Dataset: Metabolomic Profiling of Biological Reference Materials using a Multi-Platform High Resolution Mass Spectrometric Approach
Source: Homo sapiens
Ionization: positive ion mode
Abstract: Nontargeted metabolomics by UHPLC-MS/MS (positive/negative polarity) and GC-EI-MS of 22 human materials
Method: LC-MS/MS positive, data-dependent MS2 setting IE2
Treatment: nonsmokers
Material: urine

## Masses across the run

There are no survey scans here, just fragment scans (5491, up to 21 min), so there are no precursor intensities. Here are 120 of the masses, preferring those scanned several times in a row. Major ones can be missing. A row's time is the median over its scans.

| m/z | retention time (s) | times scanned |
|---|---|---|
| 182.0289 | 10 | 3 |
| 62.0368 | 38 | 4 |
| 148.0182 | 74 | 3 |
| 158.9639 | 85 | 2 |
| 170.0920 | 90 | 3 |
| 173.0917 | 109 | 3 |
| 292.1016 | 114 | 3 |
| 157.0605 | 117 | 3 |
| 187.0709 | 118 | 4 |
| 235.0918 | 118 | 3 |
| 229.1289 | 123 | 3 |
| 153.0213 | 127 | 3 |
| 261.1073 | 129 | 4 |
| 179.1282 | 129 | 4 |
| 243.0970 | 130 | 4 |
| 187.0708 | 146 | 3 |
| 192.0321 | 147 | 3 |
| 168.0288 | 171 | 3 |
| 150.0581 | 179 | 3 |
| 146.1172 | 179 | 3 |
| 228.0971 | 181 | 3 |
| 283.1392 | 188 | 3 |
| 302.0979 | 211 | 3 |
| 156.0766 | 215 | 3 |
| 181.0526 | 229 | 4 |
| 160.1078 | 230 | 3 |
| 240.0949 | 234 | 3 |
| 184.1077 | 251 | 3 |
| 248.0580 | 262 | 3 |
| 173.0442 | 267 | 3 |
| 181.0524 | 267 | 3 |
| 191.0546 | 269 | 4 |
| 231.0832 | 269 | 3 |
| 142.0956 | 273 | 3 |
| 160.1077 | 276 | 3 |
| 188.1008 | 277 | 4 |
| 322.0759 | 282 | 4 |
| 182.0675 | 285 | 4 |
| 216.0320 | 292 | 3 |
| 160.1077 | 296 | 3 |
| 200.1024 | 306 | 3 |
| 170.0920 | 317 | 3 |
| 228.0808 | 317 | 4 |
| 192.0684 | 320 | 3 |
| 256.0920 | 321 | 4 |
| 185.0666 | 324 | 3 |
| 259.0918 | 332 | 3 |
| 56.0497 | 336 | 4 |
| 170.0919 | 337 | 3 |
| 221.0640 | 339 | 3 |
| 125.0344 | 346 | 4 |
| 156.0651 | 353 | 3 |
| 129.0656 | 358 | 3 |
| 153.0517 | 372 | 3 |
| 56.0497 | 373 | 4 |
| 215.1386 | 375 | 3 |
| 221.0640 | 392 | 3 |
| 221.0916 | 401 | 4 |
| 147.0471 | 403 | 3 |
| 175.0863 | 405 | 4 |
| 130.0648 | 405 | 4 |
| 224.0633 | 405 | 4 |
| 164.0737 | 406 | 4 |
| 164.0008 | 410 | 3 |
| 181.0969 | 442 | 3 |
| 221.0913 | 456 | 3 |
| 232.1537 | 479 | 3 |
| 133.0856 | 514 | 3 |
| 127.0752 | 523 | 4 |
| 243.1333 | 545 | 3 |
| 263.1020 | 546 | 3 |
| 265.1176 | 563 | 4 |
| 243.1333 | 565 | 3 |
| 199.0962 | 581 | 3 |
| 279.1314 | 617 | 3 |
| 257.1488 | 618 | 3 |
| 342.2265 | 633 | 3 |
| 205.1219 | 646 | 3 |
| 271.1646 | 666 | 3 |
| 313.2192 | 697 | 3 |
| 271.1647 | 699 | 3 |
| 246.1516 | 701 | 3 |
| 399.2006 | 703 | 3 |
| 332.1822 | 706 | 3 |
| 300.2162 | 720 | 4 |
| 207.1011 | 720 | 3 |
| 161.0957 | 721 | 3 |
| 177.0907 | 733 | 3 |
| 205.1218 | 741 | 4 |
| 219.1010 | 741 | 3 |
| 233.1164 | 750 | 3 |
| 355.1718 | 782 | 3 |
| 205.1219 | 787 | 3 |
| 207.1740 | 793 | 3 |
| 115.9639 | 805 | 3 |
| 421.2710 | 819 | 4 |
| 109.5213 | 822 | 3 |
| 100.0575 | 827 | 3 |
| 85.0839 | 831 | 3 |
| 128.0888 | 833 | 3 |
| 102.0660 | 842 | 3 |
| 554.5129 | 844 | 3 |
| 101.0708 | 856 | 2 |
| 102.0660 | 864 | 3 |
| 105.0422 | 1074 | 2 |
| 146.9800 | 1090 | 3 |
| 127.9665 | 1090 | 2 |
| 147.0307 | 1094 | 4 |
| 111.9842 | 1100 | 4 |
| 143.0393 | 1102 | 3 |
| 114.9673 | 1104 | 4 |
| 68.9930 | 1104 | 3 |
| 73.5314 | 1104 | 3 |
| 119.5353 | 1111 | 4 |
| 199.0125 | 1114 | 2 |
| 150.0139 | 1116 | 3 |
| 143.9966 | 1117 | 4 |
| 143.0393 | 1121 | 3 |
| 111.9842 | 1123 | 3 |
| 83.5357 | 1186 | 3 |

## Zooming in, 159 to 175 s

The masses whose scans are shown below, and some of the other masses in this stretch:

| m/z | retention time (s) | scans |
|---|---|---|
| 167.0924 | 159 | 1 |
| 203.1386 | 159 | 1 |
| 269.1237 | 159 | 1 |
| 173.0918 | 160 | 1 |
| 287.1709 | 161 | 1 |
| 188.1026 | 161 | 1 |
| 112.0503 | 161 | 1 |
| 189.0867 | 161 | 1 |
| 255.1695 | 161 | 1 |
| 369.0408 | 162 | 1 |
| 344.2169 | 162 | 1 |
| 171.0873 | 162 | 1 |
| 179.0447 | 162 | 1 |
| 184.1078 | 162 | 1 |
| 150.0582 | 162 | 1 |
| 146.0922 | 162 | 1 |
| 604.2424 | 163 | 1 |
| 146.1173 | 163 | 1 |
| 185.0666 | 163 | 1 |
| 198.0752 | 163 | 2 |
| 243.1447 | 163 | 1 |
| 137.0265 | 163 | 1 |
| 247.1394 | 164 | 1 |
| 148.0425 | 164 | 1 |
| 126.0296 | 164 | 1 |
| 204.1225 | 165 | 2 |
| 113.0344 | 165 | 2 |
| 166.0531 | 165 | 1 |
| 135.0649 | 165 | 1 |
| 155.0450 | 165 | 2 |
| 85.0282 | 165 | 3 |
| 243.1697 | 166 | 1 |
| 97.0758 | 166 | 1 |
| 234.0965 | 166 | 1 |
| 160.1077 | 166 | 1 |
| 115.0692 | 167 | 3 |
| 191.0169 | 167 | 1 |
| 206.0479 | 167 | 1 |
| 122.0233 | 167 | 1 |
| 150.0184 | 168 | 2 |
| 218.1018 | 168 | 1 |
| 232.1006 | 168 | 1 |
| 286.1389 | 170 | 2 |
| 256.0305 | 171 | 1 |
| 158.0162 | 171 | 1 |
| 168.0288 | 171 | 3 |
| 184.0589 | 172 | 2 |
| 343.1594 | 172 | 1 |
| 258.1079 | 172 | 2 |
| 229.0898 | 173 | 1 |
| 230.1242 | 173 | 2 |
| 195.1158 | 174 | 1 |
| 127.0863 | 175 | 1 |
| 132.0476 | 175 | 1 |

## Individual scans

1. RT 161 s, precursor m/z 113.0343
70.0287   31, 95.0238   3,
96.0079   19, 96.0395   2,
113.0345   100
[M+H]+ of C4H4N2O2, probably Uracil, O=c1cc[nH]c(=O)[nH]1. Confidence 0.81.
Assigned peaks: 70.0287 C3H4NO+; 95.0238 C4H3N2O+; 96.0079 C4H2NO2+; 113.0345 C4H5N2O2+ (precursor)
Possible structures for C4H4N2O2 [M+H]+ (probability): Uracil, O=c1cc[nH]c(=O)[nH]1: 81%; something else: 19%

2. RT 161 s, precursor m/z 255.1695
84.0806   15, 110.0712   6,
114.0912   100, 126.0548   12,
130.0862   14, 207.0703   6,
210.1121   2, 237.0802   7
Best ion formula, uncertain: C13H23N2O3+. Another ion of the same compound would help confirm this. Confidence 0.74.
Assigned peaks: 84.0806 C5H10N+; 114.0912 C6H12NO+; 126.0548 C6H8NO2+; 130.0862 C6H12NO2+

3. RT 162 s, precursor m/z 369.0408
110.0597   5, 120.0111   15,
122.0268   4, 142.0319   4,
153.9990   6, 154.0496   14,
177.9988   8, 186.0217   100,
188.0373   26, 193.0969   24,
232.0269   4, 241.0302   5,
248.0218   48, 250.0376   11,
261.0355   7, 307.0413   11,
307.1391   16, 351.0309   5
Ion C11H17N2O8S2+, likely [M+H]+ of C11H16N2O8S2; structure open. Confidence 0.98. Class: Carboxylic acids and derivatives.
Assigned peaks: 110.0597 C6H8NO+; 120.0111 C3H6NO2S+; 153.9990 C3H8NO2S2+; 154.0496 C7H8NO3+; 186.0217 C7H8NO3S+; 188.0373 C7H10NO3S+; 193.0969 C10H13N2O2+; 241.0302 C6H13N2O4S2+; 248.0218 C8H10NO6S+; 250.0376 C8H12NO6S+; 307.0413 C10H15N2O5S2+; 351.0309 C11H15N2O7S2+

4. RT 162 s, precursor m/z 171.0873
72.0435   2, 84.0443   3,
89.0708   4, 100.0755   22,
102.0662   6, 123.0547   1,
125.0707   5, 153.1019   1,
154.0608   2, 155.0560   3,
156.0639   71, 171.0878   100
Composition C6H11N4O2+; not identified further. Confidence 1.00.
Assigned peaks: 84.0443 C4H6NO+; 89.0708 C3H9N2O+; 100.0755 C5H10NO+; 102.0662 C3H8N3O+; 155.0560 C5H7N4O2+; 156.0639 C5H8N4O2+•; 171.0878 C6H11N4O2+ (precursor)

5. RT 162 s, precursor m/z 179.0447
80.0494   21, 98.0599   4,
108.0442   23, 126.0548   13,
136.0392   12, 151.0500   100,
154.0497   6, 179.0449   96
Composition C8H7N2O3+; not identified further. Confidence 0.99.
Assigned peaks: 80.0494 C5H6N+; 108.0442 C6H6NO+; 136.0392 C7H6NO2+; 151.0500 C7H7N2O2+; 179.0449 C8H7N2O3+ (precursor)

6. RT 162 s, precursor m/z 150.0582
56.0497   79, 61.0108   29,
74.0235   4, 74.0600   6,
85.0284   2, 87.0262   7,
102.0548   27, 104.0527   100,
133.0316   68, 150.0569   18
Level 2: Methionine | C5H11NO2S | [M+H]+ | CSCCC(N)C(=O)O.
Assigned peaks: 56.0497 C3H6N+; 61.0108 C2H5S+; 74.0235 C2H4NO2+; 74.0600 C3H8NO+; 85.0284 C4H5O2+; 87.0262 C4H7S+; 102.0548 C4H8NO2+; 104.0527 C4H10NS+; 133.0316 C5H9O2S+; 150.0569 C5H12NO2S+ (precursor)

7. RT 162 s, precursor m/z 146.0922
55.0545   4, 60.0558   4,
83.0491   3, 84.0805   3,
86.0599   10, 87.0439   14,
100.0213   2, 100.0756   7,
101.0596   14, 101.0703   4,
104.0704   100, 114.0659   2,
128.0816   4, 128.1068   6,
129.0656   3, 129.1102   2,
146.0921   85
Composition C5H12N3O2+; not identified further. Confidence 1.00. Class: Carboxylic acids and derivatives.
Assigned peaks: 55.0545 C4H7+; 86.0599 C4H8NO+; 87.0439 C4H7O2+; 104.0704 C4H10NO2+; 146.0921 C5H12N3O2+ (precursor)

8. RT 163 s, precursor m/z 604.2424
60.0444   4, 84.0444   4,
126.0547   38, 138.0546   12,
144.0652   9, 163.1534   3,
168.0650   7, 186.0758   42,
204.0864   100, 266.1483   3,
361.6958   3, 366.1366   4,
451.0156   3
Ion C23H42NO17+, likely [M+H]+ of C23H41NO17; structure open. Confidence 0.96. Class: Organooxygen compounds.
Assigned peaks: 126.0547 C6H8NO2+; 138.0546 C7H8NO2+; 144.0652 C6H10NO3+; 168.0650 C8H10NO3+; 186.0758 C8H12NO4+; 204.0864 C8H14NO5+

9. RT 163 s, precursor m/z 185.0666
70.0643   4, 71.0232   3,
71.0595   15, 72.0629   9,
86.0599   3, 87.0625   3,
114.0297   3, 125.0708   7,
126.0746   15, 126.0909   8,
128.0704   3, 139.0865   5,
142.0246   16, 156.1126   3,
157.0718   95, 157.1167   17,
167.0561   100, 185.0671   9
Ion C6H9N4O3+, likely [M+H]+ of C6H8N4O3; structure open. Confidence 0.85.
Assigned peaks: 70.0643 C4H8N+; 71.0595 C3H7N2+; 142.0246 C4H4N3O3+; 157.0718 C5H9N4O2+; 167.0561 C6H7N4O2+; 185.0671 C6H9N4O3+ (precursor)

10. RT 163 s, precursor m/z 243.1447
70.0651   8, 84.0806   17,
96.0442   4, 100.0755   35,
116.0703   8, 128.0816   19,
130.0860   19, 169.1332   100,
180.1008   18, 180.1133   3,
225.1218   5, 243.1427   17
Ion C10H19N4O3+, likely [M+H]+ of C10H18N4O3; structure open. Confidence 0.93.
Assigned peaks: 70.0651 C4H8N+; 84.0806 C5H10N+; 96.0442 C5H6NO+; 100.0755 C5H10NO+; 116.0703 C5H10NO2+; 128.0816 C5H10N3O+; 130.0860 C6H12NO2+; 169.1332 C9H17N2O+; 243.1427 C10H19N4O3+ (precursor)
Possible structures for C10H18N4O3 [M+H]+ (probability): NC(CCCNc1ncc(CCO)[nH]1)C(=O)O (in silico): 11%; Cc1c(O)nc(NCCCC(N)C(=O)O)n1C: 3%; something else: 86%

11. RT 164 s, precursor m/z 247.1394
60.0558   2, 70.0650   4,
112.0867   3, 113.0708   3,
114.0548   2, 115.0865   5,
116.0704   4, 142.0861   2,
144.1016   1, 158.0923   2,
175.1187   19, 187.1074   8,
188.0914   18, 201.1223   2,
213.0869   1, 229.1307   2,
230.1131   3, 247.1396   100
Level 3: related to the [M+H]+ ion of a known compound, CCC(=O)NC(CCCN=C(N)N)C(=O)O, with +O (+15.9949 Da). 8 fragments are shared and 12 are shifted. So [M+H]+ of C9H18N4O4. Likely change: an extra oxygen (hydroxylated or oxidized form). Treat the relationship as a lead only.
Assigned peaks: 70.0650 C4H8N+; 112.0867 C5H10N3+; 113.0708 C5H9N2O+; 115.0865 C5H11N2O+; 116.0704 C5H10NO2+; 142.0861 C7H12NO2+; 144.1016 C7H14NO2+; 158.0923 C6H12N3O2+; 175.1187 C6H15N4O2+; 187.1074 C8H15N2O3+; 188.0914 C8H14NO4+; 230.1131 C9H16N3O4+; 247.1396 C9H19N4O4+ (precursor)

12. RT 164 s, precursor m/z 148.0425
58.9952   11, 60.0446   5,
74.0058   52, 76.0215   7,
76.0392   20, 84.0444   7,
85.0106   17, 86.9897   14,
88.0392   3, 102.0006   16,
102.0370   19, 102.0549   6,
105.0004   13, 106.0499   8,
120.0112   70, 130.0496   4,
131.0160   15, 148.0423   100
Composition C5H10NO2S+; not identified further. Confidence 0.94. Class: Carboxylic acids and derivatives.
Assigned peaks: 58.9952 C2H3S+; 60.0446 C2H6NO+; 74.0058 C2H4NS+; 76.0215 C2H6NS+; 76.0392 C2H6NO2+; 84.0444 C4H6NO+; 85.0106 C4H5S+; 86.9897 C3H3OS+; 88.0392 C3H6NO2+; 102.0006 C3H4NOS+; 102.0370 C4H8NS+; 102.0549 C4H8NO2+; 105.0004 C3H5O2S+; 120.0112 C3H6NO2S+; 131.0160 C5H7O2S+; 148.0423 C5H10NO2S+ (precursor)

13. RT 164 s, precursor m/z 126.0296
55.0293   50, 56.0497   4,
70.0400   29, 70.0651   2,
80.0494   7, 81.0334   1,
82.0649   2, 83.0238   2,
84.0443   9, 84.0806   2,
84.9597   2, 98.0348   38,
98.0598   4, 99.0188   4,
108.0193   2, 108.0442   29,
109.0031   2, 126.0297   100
Ion C4H4N3O2+, likely [M+H]+ of C4H3N3O2; structure open. Confidence 0.98.
Assigned peaks: 55.0293 C2H3N2+; 83.0238 C3H3N2O+; 98.0348 C3H4N3O+; 99.0188 C3H3N2O2+; 109.0031 C4HN2O2+; 126.0297 C4H4N3O2+ (precursor)
Possible structures for C4H3N3O2 [M+H]+ (probability): 5-iminopyrimidine-2,4-dione, N=C1C=NC(=O)NC1=O: 11%; NC1=NC(=O)C(=O)N=C1 (in silico): 4%; O=c1[nH]c2conc2[nH]1 (in silico): 3%; 4,6-dihydroimidazo[4,5-d][1,3]oxazol-5-one, O=c1[nH]c2ncoc2[nH]1: 3%; something else: 79%

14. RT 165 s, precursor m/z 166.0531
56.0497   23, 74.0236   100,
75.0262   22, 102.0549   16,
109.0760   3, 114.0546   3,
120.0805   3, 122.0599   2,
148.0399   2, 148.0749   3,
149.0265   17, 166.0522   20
[M+H]+, C5H11NO3S, O=C(O)C(N)CC[S+](C)[O-], Methionine sulfoxide [level 2] A positional isomer or stereoisomer could give the same spectrum.
Assigned peaks: 56.0497 C3H6N+; 74.0236 C2H4NO2+; 102.0549 C4H8NO2+; 149.0265 C5H9O3S+; 166.0522 C5H12NO3S+ (precursor)

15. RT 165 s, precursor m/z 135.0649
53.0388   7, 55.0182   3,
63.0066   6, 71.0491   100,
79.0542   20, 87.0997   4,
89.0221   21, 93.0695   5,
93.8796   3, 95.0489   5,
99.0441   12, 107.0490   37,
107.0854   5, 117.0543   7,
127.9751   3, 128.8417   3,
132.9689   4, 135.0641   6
Ion C5H11O4+, likely [M+H]+ of C5H10O4; structure open. Confidence 1.00.
Assigned peaks: 53.0388 C4H5+; 71.0491 C4H7O+; 99.0441 C5H7O2+; 117.0543 C5H9O3+; 135.0641 C5H11O4+ (precursor)

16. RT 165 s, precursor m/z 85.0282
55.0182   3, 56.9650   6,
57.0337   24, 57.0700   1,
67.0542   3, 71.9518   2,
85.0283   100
Ion C4H5O2+, likely [M+H]+ of C4H4O2; structure open. Confidence 0.86.
Assigned peaks: 55.0182 C3H3O+; 57.0337 C3H5O+; 85.0283 C4H5O2+ (precursor)

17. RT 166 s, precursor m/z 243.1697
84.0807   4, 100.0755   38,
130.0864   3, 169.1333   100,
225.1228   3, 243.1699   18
Best ion formula, uncertain: C12H23N2O3+. Confidence 0.63.
Assigned peaks: 84.0807 C5H10N+; 100.0755 C5H10NO+; 169.1333 C9H17N2O+; 243.1699 C12H23N2O3+ (precursor)

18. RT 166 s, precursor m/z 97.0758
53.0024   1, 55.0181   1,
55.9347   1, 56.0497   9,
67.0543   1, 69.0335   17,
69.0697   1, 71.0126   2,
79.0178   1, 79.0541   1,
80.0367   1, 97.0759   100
Best ion formula, uncertain: C5H9N2+.

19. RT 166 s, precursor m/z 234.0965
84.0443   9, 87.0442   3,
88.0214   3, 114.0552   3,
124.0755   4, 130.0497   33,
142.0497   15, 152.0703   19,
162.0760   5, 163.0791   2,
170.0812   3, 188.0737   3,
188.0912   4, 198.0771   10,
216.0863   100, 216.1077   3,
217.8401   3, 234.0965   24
Ion C9H16NO6+, likely [M+H]+ of C9H15NO6; structure open. Confidence 0.97.
Assigned peaks: 84.0443 C4H6NO+; 124.0755 C7H10NO+; 130.0497 C5H8NO3+; 142.0497 C6H8NO3+; 152.0703 C8H10NO2+; 162.0760 C6H12NO4+; 216.0863 C9H14NO5+; 234.0965 C9H16NO6+ (precursor)
Possible structures for C9H15NO6 [M+H]+ (probability): O=C(O)C1CCC(=O)N1CC(O)C(O)CO (in silico): 11%; O=C(O)C1CC(=O)N(C(CO)(CO)CO)C1: 4%; something else: 85%

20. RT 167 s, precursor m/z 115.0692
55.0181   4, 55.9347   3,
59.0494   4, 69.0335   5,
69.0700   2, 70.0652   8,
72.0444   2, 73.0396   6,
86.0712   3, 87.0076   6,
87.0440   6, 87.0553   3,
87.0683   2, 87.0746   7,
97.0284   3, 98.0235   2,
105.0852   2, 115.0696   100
Losses from the precursor: CO to 87.0746.

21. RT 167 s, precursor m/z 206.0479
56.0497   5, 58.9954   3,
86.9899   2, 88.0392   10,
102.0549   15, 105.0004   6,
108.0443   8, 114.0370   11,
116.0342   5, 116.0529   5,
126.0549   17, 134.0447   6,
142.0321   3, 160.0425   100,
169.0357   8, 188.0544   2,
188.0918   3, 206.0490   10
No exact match. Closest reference: a known compound, CC(NC(CS)C(=O)O)C(=O)O ([M+H]+ 194.0482), shifted by +12.0000 (+C). 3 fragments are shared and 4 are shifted. Ion C7H12NO4S+, neutral C7H11NO4S. The formula is firmer than the structure.
Assigned peaks: 58.9954 C2H3S+; 86.9899 C3H3OS+; 102.0549 C4H8NO2+; 105.0004 C3H5O2S+; 114.0370 C5H8NS+; 126.0549 C6H8NO2+; 160.0425 C6H10NO2S+; 206.0490 C7H12NO4S+ (precursor)

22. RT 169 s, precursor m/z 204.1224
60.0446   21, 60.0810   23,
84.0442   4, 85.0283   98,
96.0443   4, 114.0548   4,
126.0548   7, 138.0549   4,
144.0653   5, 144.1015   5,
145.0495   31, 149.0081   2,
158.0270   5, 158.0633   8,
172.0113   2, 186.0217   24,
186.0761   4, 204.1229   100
Composition C9H18NO4+; not identified further. Confidence 1.00.
Assigned peaks: 60.0446 C2H6NO+; 60.0810 C3H10N+; 84.0442 C4H6NO+; 85.0283 C4H5O2+; 114.0548 C5H8NO2+; 126.0548 C6H8NO2+; 138.0549 C7H8NO2+; 144.0653 C6H10NO3+; 144.1015 C7H14NO2+; 145.0495 C6H9O4+; 204.1229 C9H18NO4+ (precursor)

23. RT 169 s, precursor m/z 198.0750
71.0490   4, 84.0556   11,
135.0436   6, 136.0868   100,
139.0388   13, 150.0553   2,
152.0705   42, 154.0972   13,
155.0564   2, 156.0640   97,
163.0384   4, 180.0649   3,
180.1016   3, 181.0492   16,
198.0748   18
Composition C9H12NO4+; not identified further.

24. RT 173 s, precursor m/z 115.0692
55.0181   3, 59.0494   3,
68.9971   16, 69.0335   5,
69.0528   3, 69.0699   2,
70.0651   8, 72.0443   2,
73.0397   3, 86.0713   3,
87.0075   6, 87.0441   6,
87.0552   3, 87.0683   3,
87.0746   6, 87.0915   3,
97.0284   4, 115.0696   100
Best ion formula, uncertain: C4H8N3O+. What was isolated is the M+1 isotope of that ion.

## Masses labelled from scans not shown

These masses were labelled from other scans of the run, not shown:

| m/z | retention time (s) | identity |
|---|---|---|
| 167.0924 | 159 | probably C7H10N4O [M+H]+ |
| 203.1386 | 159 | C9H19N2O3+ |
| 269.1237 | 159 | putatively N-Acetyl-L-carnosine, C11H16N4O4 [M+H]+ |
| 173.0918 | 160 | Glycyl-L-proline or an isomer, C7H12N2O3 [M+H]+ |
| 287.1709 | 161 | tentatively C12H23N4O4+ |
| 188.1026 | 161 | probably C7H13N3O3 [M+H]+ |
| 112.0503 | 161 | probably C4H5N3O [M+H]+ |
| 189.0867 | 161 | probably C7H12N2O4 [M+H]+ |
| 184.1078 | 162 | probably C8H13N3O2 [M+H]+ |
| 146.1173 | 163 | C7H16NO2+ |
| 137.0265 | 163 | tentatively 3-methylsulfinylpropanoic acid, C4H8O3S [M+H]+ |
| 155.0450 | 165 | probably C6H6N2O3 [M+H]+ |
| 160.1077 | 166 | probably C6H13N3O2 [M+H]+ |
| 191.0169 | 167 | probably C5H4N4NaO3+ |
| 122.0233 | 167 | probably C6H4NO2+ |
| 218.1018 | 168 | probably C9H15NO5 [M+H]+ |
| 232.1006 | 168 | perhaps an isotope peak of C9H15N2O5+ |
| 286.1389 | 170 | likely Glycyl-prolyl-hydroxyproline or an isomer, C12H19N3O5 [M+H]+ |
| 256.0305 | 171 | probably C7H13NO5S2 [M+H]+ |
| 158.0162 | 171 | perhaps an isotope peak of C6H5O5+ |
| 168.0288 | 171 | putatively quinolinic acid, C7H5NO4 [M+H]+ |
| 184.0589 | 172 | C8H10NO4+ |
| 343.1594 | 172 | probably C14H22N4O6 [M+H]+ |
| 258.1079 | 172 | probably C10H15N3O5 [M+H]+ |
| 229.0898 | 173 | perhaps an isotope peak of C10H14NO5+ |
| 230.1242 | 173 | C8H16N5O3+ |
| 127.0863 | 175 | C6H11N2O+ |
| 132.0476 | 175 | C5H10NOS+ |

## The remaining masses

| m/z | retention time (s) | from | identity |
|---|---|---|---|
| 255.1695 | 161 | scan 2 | tentatively C13H23N2O3+ |
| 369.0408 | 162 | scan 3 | probably C11H16N2O8S2 [M+H]+ |
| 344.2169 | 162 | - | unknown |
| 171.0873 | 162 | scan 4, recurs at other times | C6H11N4O2+ (perhaps background, or a peak's tail) |
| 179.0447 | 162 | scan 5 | C8H7N2O3+ |
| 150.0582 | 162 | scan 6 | putatively Methionine, C5H11NO2S [M+H]+ |
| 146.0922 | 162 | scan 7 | C5H12N3O2+ |
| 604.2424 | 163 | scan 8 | probably C23H41NO17 [M+H]+ |
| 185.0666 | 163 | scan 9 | probably C6H8N4O3 [M+H]+ |
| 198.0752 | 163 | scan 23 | probably C9H12NO4+ |
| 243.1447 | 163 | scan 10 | probably C10H18N4O3 [M+H]+ |
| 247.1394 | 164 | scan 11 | probably C9H18N4O4 [M+H]+ |
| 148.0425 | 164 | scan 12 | C5H10NO2S+ |
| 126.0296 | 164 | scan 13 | probably C4H3N3O2 [M+H]+ |
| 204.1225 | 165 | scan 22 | C9H18NO4+ |
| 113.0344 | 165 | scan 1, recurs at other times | likely Uracil, C4H4N2O2 [M+H]+ (perhaps background, or a peak's tail) |
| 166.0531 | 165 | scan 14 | putatively Methionine sulfoxide, C5H11NO3S [M+H]+ |
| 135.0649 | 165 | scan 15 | probably C5H10O4 [M+H]+ |
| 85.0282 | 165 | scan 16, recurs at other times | probably C4H4O2 [M+H]+ (perhaps background, or a peak's tail) |
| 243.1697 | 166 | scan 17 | tentatively C12H23N2O3+ |
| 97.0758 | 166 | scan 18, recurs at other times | tentatively C5H9N2+ (perhaps background, or a peak's tail) |
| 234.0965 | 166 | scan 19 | probably C9H15NO6 [M+H]+ |
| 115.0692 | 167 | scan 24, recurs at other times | perhaps an isotope peak of C4H8N3O+ (perhaps background, or a peak's tail) |
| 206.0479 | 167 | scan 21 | probably C7H11NO4S [M+H]+ |
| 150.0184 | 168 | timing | probably [M+H-H2O]+ of the molecule that gives 168.0288 (putatively quinolinic acid) |
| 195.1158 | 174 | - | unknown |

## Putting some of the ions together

- At 171 s, 2 masses probably come from one molecule, putatively quinolinic acid (C7H5NO4): 168.0288 [M+H]+ and 150.0184 [M+H-H2O]+.